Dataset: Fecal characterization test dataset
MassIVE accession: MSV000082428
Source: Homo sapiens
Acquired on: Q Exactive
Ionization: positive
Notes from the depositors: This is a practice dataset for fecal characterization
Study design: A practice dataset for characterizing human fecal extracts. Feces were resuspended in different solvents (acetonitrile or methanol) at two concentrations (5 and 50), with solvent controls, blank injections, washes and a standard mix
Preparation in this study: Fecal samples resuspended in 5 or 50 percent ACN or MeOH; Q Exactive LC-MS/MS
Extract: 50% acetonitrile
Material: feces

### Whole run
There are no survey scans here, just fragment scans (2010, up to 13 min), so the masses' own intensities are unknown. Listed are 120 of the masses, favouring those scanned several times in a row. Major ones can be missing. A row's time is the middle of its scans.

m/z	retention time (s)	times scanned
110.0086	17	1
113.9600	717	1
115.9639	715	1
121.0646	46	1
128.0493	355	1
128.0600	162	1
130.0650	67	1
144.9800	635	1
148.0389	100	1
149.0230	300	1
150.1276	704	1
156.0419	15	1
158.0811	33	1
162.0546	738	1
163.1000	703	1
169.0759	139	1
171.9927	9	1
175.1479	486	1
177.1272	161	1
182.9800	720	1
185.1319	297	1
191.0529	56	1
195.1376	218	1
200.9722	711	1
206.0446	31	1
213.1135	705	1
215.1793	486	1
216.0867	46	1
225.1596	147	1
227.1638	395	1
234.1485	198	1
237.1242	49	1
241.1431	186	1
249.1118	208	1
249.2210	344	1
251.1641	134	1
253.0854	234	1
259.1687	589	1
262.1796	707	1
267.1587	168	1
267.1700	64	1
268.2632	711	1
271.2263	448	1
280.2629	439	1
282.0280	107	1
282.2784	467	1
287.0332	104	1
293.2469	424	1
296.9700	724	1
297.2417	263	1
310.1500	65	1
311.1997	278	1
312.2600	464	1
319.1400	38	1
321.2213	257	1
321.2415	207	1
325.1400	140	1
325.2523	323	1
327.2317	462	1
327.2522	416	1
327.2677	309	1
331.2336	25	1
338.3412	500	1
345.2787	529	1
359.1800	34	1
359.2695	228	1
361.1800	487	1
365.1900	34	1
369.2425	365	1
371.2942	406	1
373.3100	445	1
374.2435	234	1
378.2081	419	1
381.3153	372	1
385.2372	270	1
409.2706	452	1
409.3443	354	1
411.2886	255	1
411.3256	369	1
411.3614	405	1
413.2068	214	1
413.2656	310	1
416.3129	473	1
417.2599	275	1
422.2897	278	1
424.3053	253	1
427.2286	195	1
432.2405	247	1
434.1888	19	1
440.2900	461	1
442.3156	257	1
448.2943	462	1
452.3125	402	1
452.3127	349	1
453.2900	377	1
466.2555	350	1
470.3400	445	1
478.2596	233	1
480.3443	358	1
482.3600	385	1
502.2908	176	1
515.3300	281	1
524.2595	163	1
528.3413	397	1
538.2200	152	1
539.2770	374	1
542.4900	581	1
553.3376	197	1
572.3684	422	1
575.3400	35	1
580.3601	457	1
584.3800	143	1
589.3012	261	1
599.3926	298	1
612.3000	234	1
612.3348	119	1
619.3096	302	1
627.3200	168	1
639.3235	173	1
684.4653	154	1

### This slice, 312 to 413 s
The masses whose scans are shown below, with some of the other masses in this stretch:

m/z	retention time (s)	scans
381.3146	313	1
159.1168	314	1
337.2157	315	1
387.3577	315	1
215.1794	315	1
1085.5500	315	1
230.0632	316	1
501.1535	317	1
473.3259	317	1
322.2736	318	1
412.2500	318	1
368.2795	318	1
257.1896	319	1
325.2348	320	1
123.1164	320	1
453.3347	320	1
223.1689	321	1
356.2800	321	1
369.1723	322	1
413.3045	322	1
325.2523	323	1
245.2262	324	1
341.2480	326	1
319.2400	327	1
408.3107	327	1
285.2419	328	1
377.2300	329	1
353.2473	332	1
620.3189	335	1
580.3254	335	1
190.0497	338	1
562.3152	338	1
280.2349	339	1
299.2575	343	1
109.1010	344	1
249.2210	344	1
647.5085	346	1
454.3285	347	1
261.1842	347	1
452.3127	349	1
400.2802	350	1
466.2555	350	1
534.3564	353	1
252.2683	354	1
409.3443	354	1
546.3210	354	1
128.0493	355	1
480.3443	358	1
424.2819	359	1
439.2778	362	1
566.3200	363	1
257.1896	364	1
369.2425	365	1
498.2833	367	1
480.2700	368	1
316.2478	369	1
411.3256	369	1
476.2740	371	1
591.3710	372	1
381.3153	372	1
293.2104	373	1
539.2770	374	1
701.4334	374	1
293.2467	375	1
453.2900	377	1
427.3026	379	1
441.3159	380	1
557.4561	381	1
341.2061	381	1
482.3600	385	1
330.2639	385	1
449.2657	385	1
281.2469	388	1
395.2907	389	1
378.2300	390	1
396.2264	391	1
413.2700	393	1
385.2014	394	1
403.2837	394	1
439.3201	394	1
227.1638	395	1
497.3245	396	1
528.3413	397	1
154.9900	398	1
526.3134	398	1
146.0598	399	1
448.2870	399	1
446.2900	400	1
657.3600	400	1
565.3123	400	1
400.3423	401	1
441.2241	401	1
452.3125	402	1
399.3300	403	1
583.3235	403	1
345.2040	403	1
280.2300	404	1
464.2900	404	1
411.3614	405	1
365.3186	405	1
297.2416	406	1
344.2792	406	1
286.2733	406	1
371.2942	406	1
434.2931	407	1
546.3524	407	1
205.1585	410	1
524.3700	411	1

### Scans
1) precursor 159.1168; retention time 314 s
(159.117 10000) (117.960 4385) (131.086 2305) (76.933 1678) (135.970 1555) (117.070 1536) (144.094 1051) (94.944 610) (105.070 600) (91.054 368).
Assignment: Composition C12H15+; not identified further.

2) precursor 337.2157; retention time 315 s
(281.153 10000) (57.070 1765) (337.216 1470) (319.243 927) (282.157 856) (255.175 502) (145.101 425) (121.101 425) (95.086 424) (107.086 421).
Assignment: Composition C23H29O2+; not identified further.
Peak formulas, by exact mass:
337.216 C23H29O2+ precursor
281.153 C19H21O2+ (loss of C4H8)
255.175 C18H23O+ (loss of C5H6O)
145.101 C11H13+
121.101 C9H13+
107.086 C8H11+
95.086 C7H11+
57.070 C4H9+

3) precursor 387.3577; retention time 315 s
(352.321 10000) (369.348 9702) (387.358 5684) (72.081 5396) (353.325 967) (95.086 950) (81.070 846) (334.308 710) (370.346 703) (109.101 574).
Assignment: C22H47N2O3+; most likely C22H46N2O3 as [M+H]+. No structure assigned.
Peak formulas, by exact mass:
387.358 C22H47N2O3+ precursor
369.348 C22H45N2O2+ (loss of H2O)
352.321 C22H42NO2+ (loss of H2O + NH3)
109.101 C8H13+
95.086 C7H11+
81.070 C6H9+
72.081 C4H10N+
Chance of each structure for C22H46N2O3 [M+H]+:
CCCCCCCCC(O)C(O)CCCCCCCC(=O)NCCCCN (in silico) (11%)
not listed (89%)

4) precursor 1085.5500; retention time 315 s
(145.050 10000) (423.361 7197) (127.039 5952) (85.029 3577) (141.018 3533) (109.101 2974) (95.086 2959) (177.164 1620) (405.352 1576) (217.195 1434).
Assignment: Composition C54H85O22+; not identified further.
Peak formulas, by exact mass:
423.361 C30H47O+
405.352 C30H45+
217.195 C16H25+
177.164 C13H21+
145.050 C6H9O4+
141.018 C6H5O4+
127.039 C6H7O3+
109.101 C8H13+
95.086 C7H11+
85.029 C4H5O2+
Chance of each structure for C54H84O22 [M+H]+:
CC1=C(O)C(=O)CC(OC2CC(C)(C)CC3C4=CCC5C6(C)CCC(OC7OC(C(=O)O)C(O)C(O)C7OC7OC(CO)C(O)C(O)C7OC7OC(CO)C(O)C(O)C7O)C(C)(CO)C6CCC5(C)C4(C)CCC23C)O1 (23%)
CC1=C(O)C(=O)CC(OC23CCC(C)(C)CC2C2=CCC4C5(C)CCC(OC6OC(C(=O)O)C(O)C(O)C6OC6OC(CO)C(O)C(O)C6OC6OC(CO)C(O)C(O)C6O)C(C)(CO)C5CCC4(C)C2(C)CC3C)O1 (3%)
not listed (74%)

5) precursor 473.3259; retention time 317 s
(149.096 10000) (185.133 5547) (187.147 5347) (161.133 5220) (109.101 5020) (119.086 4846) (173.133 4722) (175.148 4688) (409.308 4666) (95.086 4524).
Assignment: C29H45O5+; most likely C29H44O5 as [M+H]+. No structure assigned.
Peak formulas, by exact mass:
187.147 C14H19+
185.133 C14H17+
175.148 C13H19+
173.133 C13H17+
161.133 C12H17+
149.096 C10H13O+
119.086 C9H11+
109.101 C8H13+
95.086 C7H11+

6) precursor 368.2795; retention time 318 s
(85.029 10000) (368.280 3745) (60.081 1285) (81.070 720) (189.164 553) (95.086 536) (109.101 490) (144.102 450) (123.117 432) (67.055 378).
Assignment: Composition C21H38NO4+; not identified further. Class: Fatty Acyls.
Peak formulas, by exact mass:
368.280 C21H38NO4+ precursor
189.164 C14H21+
144.102 C7H14NO2+
123.117 C9H15+
109.101 C8H13+
95.086 C7H11+
85.029 C4H5O2+
81.070 C6H9+
60.081 C3H10N+

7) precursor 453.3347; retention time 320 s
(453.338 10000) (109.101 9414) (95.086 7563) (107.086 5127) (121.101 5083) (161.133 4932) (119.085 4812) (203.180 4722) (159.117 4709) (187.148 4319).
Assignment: The ion is best explained as C30H45O3+.
Peak formulas, by exact mass:
453.338 C30H45O3+ precursor
203.180 C15H23+
187.148 C14H19+
161.133 C12H17+
159.117 C12H15+
121.101 C9H13+
119.085 C9H11+
109.101 C8H13+
107.086 C8H11+
95.086 C7H11+

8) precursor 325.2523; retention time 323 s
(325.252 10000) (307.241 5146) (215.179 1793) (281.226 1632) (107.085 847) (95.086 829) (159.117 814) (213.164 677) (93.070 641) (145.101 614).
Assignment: Level 3: related to the [M+H-H2O]+ ion of Dehydroepiandrosterone, CC12CCC3C(CC=C4CC(O)CCC43C)C1CCC2=O, with +C4H6 (+54.0470 Da). That gives C23H33O+. The link is tentative.
Peak formulas, by exact mass:
325.252 C23H33O+ precursor
307.241 C23H31+ (loss of H2O)
281.226 C21H29+ (loss of C2H4O)
215.179 C16H23+
213.164 C16H21+
159.117 C12H15+
145.101 C11H13+
107.085 C8H11+
95.086 C7H11+
93.070 C7H9+

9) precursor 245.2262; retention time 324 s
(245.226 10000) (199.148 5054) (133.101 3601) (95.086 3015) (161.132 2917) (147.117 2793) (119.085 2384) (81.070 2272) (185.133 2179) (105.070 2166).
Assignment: Composition C18H29+; not identified further.
Peak formulas, by exact mass:
245.226 C18H29+ precursor
161.132 C12H17+ (loss of C6H12)
147.117 C11H15+ (loss of C7H14)
133.101 C10H13+
119.085 C9H11+
105.070 C8H9+
95.086 C7H11+
81.070 C6H9+

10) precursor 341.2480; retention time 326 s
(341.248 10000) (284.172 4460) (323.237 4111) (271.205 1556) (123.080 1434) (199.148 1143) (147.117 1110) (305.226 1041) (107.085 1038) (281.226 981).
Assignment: Ion formula probably C23H33O2+.
Peak formulas, by exact mass:
341.248 C23H33O2+ precursor
323.237 C23H31O+ (loss of H2O)
305.226 C23H29+ (loss of 2 H2O)
281.226 C21H29+ (loss of C2H4O2)
271.205 C19H27O+ (loss of C4H6O)
199.148 C15H19+
147.117 C11H15+
123.080 C8H11O+
107.085 C8H11+

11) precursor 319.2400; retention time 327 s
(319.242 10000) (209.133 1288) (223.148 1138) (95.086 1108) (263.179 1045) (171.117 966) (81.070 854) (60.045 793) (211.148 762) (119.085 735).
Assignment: Composition C24H31+; not identified further.
Peak formulas, by exact mass:
319.242 C24H31+ precursor
263.179 C20H23+ (loss of C4H8)
223.148 C17H19+ (loss of C7H12)
211.148 C16H19+
209.133 C16H17+
171.117 C13H15+
119.085 C9H11+
95.086 C7H11+
81.070 C6H9+

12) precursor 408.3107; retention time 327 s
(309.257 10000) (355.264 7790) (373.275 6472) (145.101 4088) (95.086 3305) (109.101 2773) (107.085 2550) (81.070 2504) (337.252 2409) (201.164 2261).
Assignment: Composition C24H42NO4+; not identified further.
Peak formulas, by exact mass:
373.275 C24H37O3+ (loss of H2O + NH3)
355.264 C24H35O2+ (loss of 2 H2O + NH3)
337.252 C24H33O+
309.257 C23H33+
201.164 C15H21+
145.101 C11H13+
109.101 C8H13+
107.085 C8H11+
95.086 C7H11+
81.070 C6H9+

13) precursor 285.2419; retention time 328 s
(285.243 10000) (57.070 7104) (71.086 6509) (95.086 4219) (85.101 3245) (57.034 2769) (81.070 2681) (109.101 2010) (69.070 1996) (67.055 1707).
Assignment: Composition C17H33O3+; not identified further.
Peak formulas, by exact mass:
285.243 C17H33O3+ precursor
109.101 C8H13+
95.086 C7H11+
85.101 C6H13+
81.070 C6H9+
71.086 C5H11+
69.070 C5H9+
67.055 C5H7+
57.070 C4H9+
57.034 C3H5O+

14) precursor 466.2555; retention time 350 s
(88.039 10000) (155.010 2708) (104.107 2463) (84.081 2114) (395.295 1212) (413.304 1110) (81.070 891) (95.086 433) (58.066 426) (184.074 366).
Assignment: Ion formula probably C21H41NO8P+. This ion alone may not settle the call.
Peak formulas, by exact mass:
155.010 C3H8O5P+
104.107 C5H14NO+
95.086 C7H11+
88.039 C3H6NO2+
84.081 C5H10N+
81.070 C6H9+
58.066 C3H8N+

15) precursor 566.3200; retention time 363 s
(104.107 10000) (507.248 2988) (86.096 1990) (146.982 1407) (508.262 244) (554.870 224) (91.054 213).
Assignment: Tentatively the lipid LPC 20:4 (C28H50NO7P, [M+Na]+).
Peak formulas, by exact mass:
507.248 C25H41NaO7P+ (loss of C3H9N)
146.982 C2H5NaO4P+
104.107 C5H14NO+
86.096 C5H12N+

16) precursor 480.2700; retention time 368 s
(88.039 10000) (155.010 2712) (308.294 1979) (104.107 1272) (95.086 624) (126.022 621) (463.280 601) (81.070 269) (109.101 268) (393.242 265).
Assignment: Ion formula probably C22H43NO8P+.
Peak formulas, by exact mass:
308.294 C20H38NO+
155.010 C3H8O5P+
104.107 C5H14NO+
95.086 C7H11+
88.039 C3H6NO2+

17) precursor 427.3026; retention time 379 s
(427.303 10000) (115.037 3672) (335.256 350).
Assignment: Composition C22H44NaO6+; not identified further.
Peak formulas, by exact mass:
427.303 C22H44NaO6+ precursor
335.256 C19H36NaO3+ (loss of C3H8O3)
115.037 C3H8NaO3+

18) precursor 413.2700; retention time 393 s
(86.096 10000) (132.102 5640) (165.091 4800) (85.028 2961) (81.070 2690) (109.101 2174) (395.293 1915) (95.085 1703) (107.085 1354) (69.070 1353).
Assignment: By mass alone: 132.102 C6H14NO2+, 109.101 C8H13+, 107.085 C8H11+, 95.085 C7H11+, 86.096 C5H12N+, 85.028 C4H5O2+, 81.070 C6H9+, 69.070 C5H9+. Possible markers: 86.096 (leucine or isoleucine immonium). No formula scored well. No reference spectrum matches.

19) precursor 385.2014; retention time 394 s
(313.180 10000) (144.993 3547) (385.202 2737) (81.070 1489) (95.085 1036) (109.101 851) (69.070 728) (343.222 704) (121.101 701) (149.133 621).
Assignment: Ion formula probably C18H34NaO5S+.
Peak formulas, by exact mass:
385.202 C18H34NaO5S+ precursor
313.180 C15H30NaO3S+ (loss of C3H4O2)
149.133 C11H17+
144.993 C3H6NaO3S+
121.101 C9H13+
109.101 C8H13+
95.085 C7H11+
81.070 C6H9+
69.070 C5H9+
Chance of each structure for C18H34O5S [M+Na]+:
CCCCCCCCCCCCOC(=O)CCS(=O)CCC(=O)O (in silico) (13%)
not listed (87%)

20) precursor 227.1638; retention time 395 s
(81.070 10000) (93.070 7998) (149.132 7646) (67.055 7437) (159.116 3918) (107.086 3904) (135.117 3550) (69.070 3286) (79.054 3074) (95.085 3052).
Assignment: C13H23O3+; most likely C13H22O3 as [M+H]+. No structure assigned.
Peak formulas, by exact mass:
159.116 C12H15+
149.132 C11H17+ (loss of C2H6O3)
135.117 C10H15+ (loss of C3H8O3)
107.086 C8H11+
95.085 C7H11+
93.070 C7H9+
81.070 C6H9+
79.054 C6H7+
69.070 C5H9+
67.055 C5H7+

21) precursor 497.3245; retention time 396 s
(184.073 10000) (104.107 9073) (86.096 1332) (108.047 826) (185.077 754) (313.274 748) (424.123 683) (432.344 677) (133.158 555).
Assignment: By mass alone: 104.107 C5H14NO+, 86.096 C5H12N+. Possible markers: 104.107 (choline). No formula scored well. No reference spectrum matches.

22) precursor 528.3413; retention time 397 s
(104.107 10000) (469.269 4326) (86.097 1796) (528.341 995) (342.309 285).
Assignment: Probably LPC O-18:2, C26H52NO6P, as [M+Na]+.
Peak formulas, by exact mass:
528.341 C26H52NNaO6P+ precursor
469.269 C23H43NaO6P+ (loss of C3H9N)
104.107 C5H14NO+
86.097 C5H12N+

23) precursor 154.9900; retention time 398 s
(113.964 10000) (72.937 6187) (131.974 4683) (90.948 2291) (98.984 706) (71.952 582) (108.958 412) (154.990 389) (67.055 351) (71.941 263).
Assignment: Likely inorganic or metal-containing ion.

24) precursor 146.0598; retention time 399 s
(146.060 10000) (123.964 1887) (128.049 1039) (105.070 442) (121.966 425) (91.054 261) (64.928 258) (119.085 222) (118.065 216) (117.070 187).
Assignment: Composition C9H8NO+; not identified further.

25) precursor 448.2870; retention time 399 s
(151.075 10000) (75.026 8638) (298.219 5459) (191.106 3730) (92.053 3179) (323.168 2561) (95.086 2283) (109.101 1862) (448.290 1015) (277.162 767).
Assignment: C26H42NO3S+; most likely C26H41NO3S as [M+H]+. No structure assigned.
Peak formulas, by exact mass:
448.290 C26H42NO3S+ precursor
323.168 C18H27O3S+
298.219 C17H32NOS+
277.162 C17H25OS+
191.106 C12H15O2+
151.075 C9H11O2+
109.101 C8H13+
95.086 C7H11+
92.053 C3H10NS+
75.026 C3H7S+
Chance of each structure for C26H41NO3S [M+H]+:
CSCCNC(=O)C(C)CCCC(C)=CCCC1(C)CCc2cc(O)c(C)c(C)c2O1 (in silico) (16%)
not listed (84%)

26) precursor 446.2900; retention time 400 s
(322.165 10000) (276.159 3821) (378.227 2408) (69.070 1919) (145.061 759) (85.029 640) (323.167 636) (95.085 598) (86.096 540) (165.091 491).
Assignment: Ranked ion formulas (unconfirmed): C26H40NO5+ 0.88. If C26H40NO5+: assigned product ions: 378.227 C21H32NO5+, 322.165 C17H24NO5+, 276.159 C16H22NO3+, 165.091 C10H13O2+, 95.085 C7H11+, 86.096 C5H12N+, 85.029 C4H5O2+, 69.070 C5H9+. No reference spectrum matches.

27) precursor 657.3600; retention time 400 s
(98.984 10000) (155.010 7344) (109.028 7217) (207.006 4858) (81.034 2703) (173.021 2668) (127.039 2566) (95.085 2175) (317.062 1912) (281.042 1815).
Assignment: By mass alone: 127.039 C6H7O3+, 109.028 C6H5O2+, 95.085 C7H11+, 81.034 C5H5O+. Ranked ion formulas (unconfirmed): C35H54NaO10+ 0.33. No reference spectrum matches.

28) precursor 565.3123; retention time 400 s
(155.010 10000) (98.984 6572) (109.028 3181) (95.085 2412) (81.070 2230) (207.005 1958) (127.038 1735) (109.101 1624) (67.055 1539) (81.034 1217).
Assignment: Ion formula probably C27H50O10P+. Class: Glycerophospholipids.
Peak formulas, by exact mass:
207.005 C6H8O6P+
155.010 C3H8O5P+
127.038 C6H7O3+
109.101 C8H13+
109.028 C6H5O2+
98.984 H4O4P+
95.085 C7H11+
81.070 C6H9+
81.034 C5H5O+
67.055 C5H7+

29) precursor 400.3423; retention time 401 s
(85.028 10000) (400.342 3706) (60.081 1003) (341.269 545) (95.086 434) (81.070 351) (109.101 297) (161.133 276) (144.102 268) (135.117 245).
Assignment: Composition C23H46NO4+; not identified further.
Peak formulas, by exact mass:
400.342 C23H46NO4+ precursor
341.269 C20H37O4+ (loss of C3H9N)
95.086 C7H11+
85.028 C4H5O2+
60.081 C3H10N+

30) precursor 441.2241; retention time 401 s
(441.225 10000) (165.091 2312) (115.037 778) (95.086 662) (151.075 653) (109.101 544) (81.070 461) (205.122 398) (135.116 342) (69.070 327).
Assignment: C24H34NaO6+; most likely C24H34O6 as [M+Na]+. No structure assigned.
Peak formulas, by exact mass:
441.225 C24H34NaO6+ precursor
205.122 C13H17O2+
165.091 C10H13O2+
151.075 C9H11O2+
135.116 C10H15+
115.037 C3H8NaO3+
109.101 C8H13+
95.086 C7H11+
81.070 C6H9+
69.070 C5H9+

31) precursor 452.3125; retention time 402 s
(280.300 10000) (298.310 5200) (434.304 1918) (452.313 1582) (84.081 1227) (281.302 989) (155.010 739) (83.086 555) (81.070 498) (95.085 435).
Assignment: Tentatively the lipid LPE O-17:1 (C22H46NO6P, [M+H]+).
Peak formulas, by exact mass:
452.313 C22H47NO6P+ precursor
434.304 C22H45NO5P+ (loss of H2O)
298.310 C19H40NO+
280.300 C19H38N+
155.010 C3H8O5P+
95.085 C7H11+
84.081 C5H10N+
83.086 C6H11+
81.070 C6H9+

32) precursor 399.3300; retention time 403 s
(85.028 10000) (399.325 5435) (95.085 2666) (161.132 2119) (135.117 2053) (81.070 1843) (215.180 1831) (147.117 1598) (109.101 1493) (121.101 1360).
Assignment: By mass alone: 161.132 C12H17+, 147.117 C11H15+, 135.117 C10H15+, 121.101 C9H13+, 109.101 C8H13+, 95.085 C7H11+, 85.028 C4H5O2+, 81.070 C6H9+. No formula scored well. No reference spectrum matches.

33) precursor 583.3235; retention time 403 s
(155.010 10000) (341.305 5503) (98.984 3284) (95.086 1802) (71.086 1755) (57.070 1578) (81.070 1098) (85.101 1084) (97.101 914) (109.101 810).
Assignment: Probably LPI 18:0, C27H53O12P, as [M+H-H2O]+.
Peak formulas, by exact mass:
341.305 C21H41O3+
155.010 C3H8O5P+
109.101 C8H13+
98.984 H4O4P+
97.101 C7H13+
95.086 C7H11+
85.101 C6H13+
81.070 C6H9+
71.086 C5H11+
57.070 C4H9+

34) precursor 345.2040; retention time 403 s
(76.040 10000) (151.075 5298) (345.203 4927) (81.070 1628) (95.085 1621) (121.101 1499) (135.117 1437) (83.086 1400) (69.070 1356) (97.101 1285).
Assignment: Ion formula probably C19H30NaO4+. This ion alone may not settle the call.
Peak formulas, by exact mass:
345.203 C19H30NaO4+ precursor
151.075 C9H11O2+
135.117 C10H15+
121.101 C9H13+
97.101 C7H13+
95.085 C7H11+
83.086 C6H11+
81.070 C6H9+
69.070 C5H9+

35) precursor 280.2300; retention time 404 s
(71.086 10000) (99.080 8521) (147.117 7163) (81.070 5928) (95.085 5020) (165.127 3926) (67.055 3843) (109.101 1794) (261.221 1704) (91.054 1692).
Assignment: By mass alone: 71.086 C5H11+, 67.055 C5H7+. No formula scored well. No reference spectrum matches.

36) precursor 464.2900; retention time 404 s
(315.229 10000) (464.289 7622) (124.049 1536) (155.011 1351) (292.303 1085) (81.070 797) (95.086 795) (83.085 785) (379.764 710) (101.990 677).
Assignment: By mass alone: 95.086 C7H11+, 83.085 C6H11+, 81.070 C6H9+. No formula scored well. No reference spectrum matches.

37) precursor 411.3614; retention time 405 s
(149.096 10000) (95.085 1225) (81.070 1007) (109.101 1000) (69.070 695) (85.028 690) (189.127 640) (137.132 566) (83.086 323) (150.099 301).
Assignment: C29H47O+; most likely C29H46O as [M+H]+. No structure assigned.
Peak formulas, by exact mass:
189.127 C13H17O+
149.096 C10H13O+
137.132 C10H17+
109.101 C8H13+
95.085 C7H11+
81.070 C6H9+
69.070 C5H9+
Chance of each structure for C29H46O [M+H]+:
CC(C)=CCCC(C)CCCC(C)=CCCC1(C)CCc2cc(C)c(C)c(C)c2O1 (13%)
CC(C)=CCCC(C)=CCCC(C)CCCC1(C)CCc2c(C)cc(C)c(C)c2O1 (in silico) (7%)
not listed (80%)

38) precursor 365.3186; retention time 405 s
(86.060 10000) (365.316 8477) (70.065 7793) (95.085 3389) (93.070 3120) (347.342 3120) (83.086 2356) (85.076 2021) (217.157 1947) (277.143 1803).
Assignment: By mass alone: 95.085 C7H11+, 93.070 C7H9+, 86.060 C4H8NO+, 85.076 C4H9N2+, 83.086 C6H11+, 70.065 C4H8N+. Possible markers: 70.065 (proline immonium). No formula scored well. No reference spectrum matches.

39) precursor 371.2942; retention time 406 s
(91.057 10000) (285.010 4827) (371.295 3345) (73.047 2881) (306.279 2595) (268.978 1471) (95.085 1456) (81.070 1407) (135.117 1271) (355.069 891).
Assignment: Likely siloxane background ion.

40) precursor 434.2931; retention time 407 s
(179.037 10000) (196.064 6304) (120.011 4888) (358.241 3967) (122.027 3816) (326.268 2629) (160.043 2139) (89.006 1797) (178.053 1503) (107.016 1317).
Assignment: [M+H]+ of C22H43NO5S; a weak lead is CCCCCCCCCCCCCCCC(=O)NC(CSCC(O)CO)C(=O)O or something close to it.
Peak formulas, by exact mass:
358.241 C19H36NO3S+ (loss of C3H8O2)
326.268 C19H36NO3+
196.064 C6H14NO4S+
179.037 C6H11O4S+
178.053 C6H12NO3S+
160.043 C6H10NO2S+
122.027 C3H8NO2S+
120.011 C3H6NO2S+
107.016 C3H7O2S+
89.006 C3H5OS+

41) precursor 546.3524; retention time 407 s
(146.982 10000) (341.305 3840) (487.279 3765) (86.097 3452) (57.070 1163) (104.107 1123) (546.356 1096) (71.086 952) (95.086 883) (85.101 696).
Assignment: C26H54NNaO7P+; most likely C26H54NO7P as [M+Na]+. No structure assigned. Class: Glycerophospholipids.
Peak formulas, by exact mass:
546.356 C26H54NNaO7P+ precursor
487.279 C23H45NaO7P+ (loss of C3H9N)
341.305 C21H41O3+
146.982 C2H5NaO4P+
104.107 C5H14NO+
95.086 C7H11+
86.097 C5H12N+
85.101 C6H13+
71.086 C5H11+
57.070 C4H9+

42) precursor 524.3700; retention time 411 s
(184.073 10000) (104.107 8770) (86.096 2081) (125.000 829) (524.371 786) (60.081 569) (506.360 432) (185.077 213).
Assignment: Elutes with scan 41, and the two masses fit one molecule, C26H54NO7P, as [M+Na]+ there and [M+H]+ here. Level 3: LPC 18:0 | C26H54NO7P | [M+H]+.
Peak formulas, by exact mass:
524.371 C26H55NO7P+ precursor
506.360 C26H53NO6P+ (loss of H2O)
184.073 C5H15NO4P+
125.000 C2H6O4P+
104.107 C5H14NO+
86.096 C5H12N+
60.081 C3H10N+

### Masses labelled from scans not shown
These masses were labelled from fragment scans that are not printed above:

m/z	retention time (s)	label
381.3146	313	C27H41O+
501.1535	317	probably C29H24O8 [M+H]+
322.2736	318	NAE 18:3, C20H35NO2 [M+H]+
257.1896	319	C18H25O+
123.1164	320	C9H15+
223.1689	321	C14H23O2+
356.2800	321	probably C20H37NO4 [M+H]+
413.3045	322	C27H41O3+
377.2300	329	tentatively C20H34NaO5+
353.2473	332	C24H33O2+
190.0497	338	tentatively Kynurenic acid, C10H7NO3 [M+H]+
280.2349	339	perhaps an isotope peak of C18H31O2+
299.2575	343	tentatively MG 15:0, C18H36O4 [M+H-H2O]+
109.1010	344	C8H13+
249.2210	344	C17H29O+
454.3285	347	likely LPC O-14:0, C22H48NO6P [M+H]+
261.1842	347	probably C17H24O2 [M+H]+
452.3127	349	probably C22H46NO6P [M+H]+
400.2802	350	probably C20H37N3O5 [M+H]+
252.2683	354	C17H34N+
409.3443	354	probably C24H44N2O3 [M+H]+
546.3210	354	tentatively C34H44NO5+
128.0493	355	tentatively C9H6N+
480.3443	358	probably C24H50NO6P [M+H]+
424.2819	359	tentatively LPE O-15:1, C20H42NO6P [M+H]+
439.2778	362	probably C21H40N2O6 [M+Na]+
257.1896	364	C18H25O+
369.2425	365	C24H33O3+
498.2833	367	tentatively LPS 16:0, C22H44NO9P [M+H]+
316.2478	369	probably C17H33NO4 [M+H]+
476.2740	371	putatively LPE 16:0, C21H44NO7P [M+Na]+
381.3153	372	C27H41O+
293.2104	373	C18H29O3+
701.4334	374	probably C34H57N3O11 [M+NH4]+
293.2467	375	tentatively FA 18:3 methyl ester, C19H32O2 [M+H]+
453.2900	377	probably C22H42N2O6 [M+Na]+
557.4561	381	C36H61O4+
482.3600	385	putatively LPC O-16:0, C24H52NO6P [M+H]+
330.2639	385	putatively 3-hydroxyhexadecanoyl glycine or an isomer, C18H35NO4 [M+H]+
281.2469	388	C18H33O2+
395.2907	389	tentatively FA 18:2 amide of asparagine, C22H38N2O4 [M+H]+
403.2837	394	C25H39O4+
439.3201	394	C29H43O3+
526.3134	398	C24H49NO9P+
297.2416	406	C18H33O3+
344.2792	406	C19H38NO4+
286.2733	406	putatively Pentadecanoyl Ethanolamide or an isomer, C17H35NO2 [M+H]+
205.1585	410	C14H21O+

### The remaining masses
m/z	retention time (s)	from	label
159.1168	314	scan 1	probably C12H15+
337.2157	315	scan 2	C23H29O2+
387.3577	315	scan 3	probably C22H46N2O3 [M+H]+
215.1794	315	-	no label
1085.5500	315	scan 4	C54H85O22+
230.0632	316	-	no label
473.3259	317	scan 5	probably C29H44O5 [M+H]+
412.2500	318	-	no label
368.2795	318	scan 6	C21H38NO4+
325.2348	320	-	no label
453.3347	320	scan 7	C30H45O3+
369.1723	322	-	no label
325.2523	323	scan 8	C23H33O+
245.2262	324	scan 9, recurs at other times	C18H29+ (perhaps background, or a peak's tail)
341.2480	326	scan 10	tentatively C23H33O2+
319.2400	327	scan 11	C24H31+
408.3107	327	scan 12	C24H42NO4+
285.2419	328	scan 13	C17H33O3+
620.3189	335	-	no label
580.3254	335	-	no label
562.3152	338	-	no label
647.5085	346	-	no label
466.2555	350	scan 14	tentatively C21H41NO8P+
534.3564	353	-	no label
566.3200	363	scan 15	tentatively LPC 20:4, C28H50NO7P [M+Na]+
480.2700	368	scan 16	tentatively C22H43NO8P+
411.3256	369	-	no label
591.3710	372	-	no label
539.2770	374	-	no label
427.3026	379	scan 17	C22H44NaO6+
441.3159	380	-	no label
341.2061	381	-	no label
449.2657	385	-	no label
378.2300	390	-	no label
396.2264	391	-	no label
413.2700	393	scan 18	no label
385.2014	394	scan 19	tentatively C18H34NaO5S+
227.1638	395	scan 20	probably C13H22O3 [M+H]+
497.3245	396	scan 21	no label
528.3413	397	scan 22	likely LPC O-18:2, C26H52NO6P [M+Na]+
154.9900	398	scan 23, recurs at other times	probably an inorganic or metal-containing ion (perhaps background, or a peak's tail)
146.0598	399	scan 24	probably C9H8NO+
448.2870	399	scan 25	probably C26H41NO3S [M+H]+
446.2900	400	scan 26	no label
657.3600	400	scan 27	no label
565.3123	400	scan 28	tentatively C27H50O10P+
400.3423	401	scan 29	C23H46NO4+
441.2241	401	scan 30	probably C24H34O6 [M+Na]+
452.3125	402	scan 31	tentatively LPE O-17:1, C22H46NO6P [M+H]+
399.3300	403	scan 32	no label
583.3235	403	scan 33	likely LPI 18:0, C27H53O12P [M+H-H2O]+
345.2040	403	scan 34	tentatively C19H30NaO4+
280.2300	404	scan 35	no label
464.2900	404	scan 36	no label
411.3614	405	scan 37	probably C29H46O [M+H]+
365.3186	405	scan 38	no label
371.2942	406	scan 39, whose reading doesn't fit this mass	no label
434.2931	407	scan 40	tentatively CCCCCCCCCCCCCCCC(=O)NC(CSCC(O)CO)C(=O)O or an isomer, C22H43NO5S [M+H]+
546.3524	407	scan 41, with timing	probably [M+Na]+ of the molecule that gives 524.3700 (LPC 18:0)
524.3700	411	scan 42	LPC 18:0, C26H54NO7P [M+H]+

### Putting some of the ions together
- At 411 s, 2 masses probably come from one molecule, LPC 18:0 (C26H54NO7P): 524.3700 [M+H]+ and 546.3524 [M+Na]+.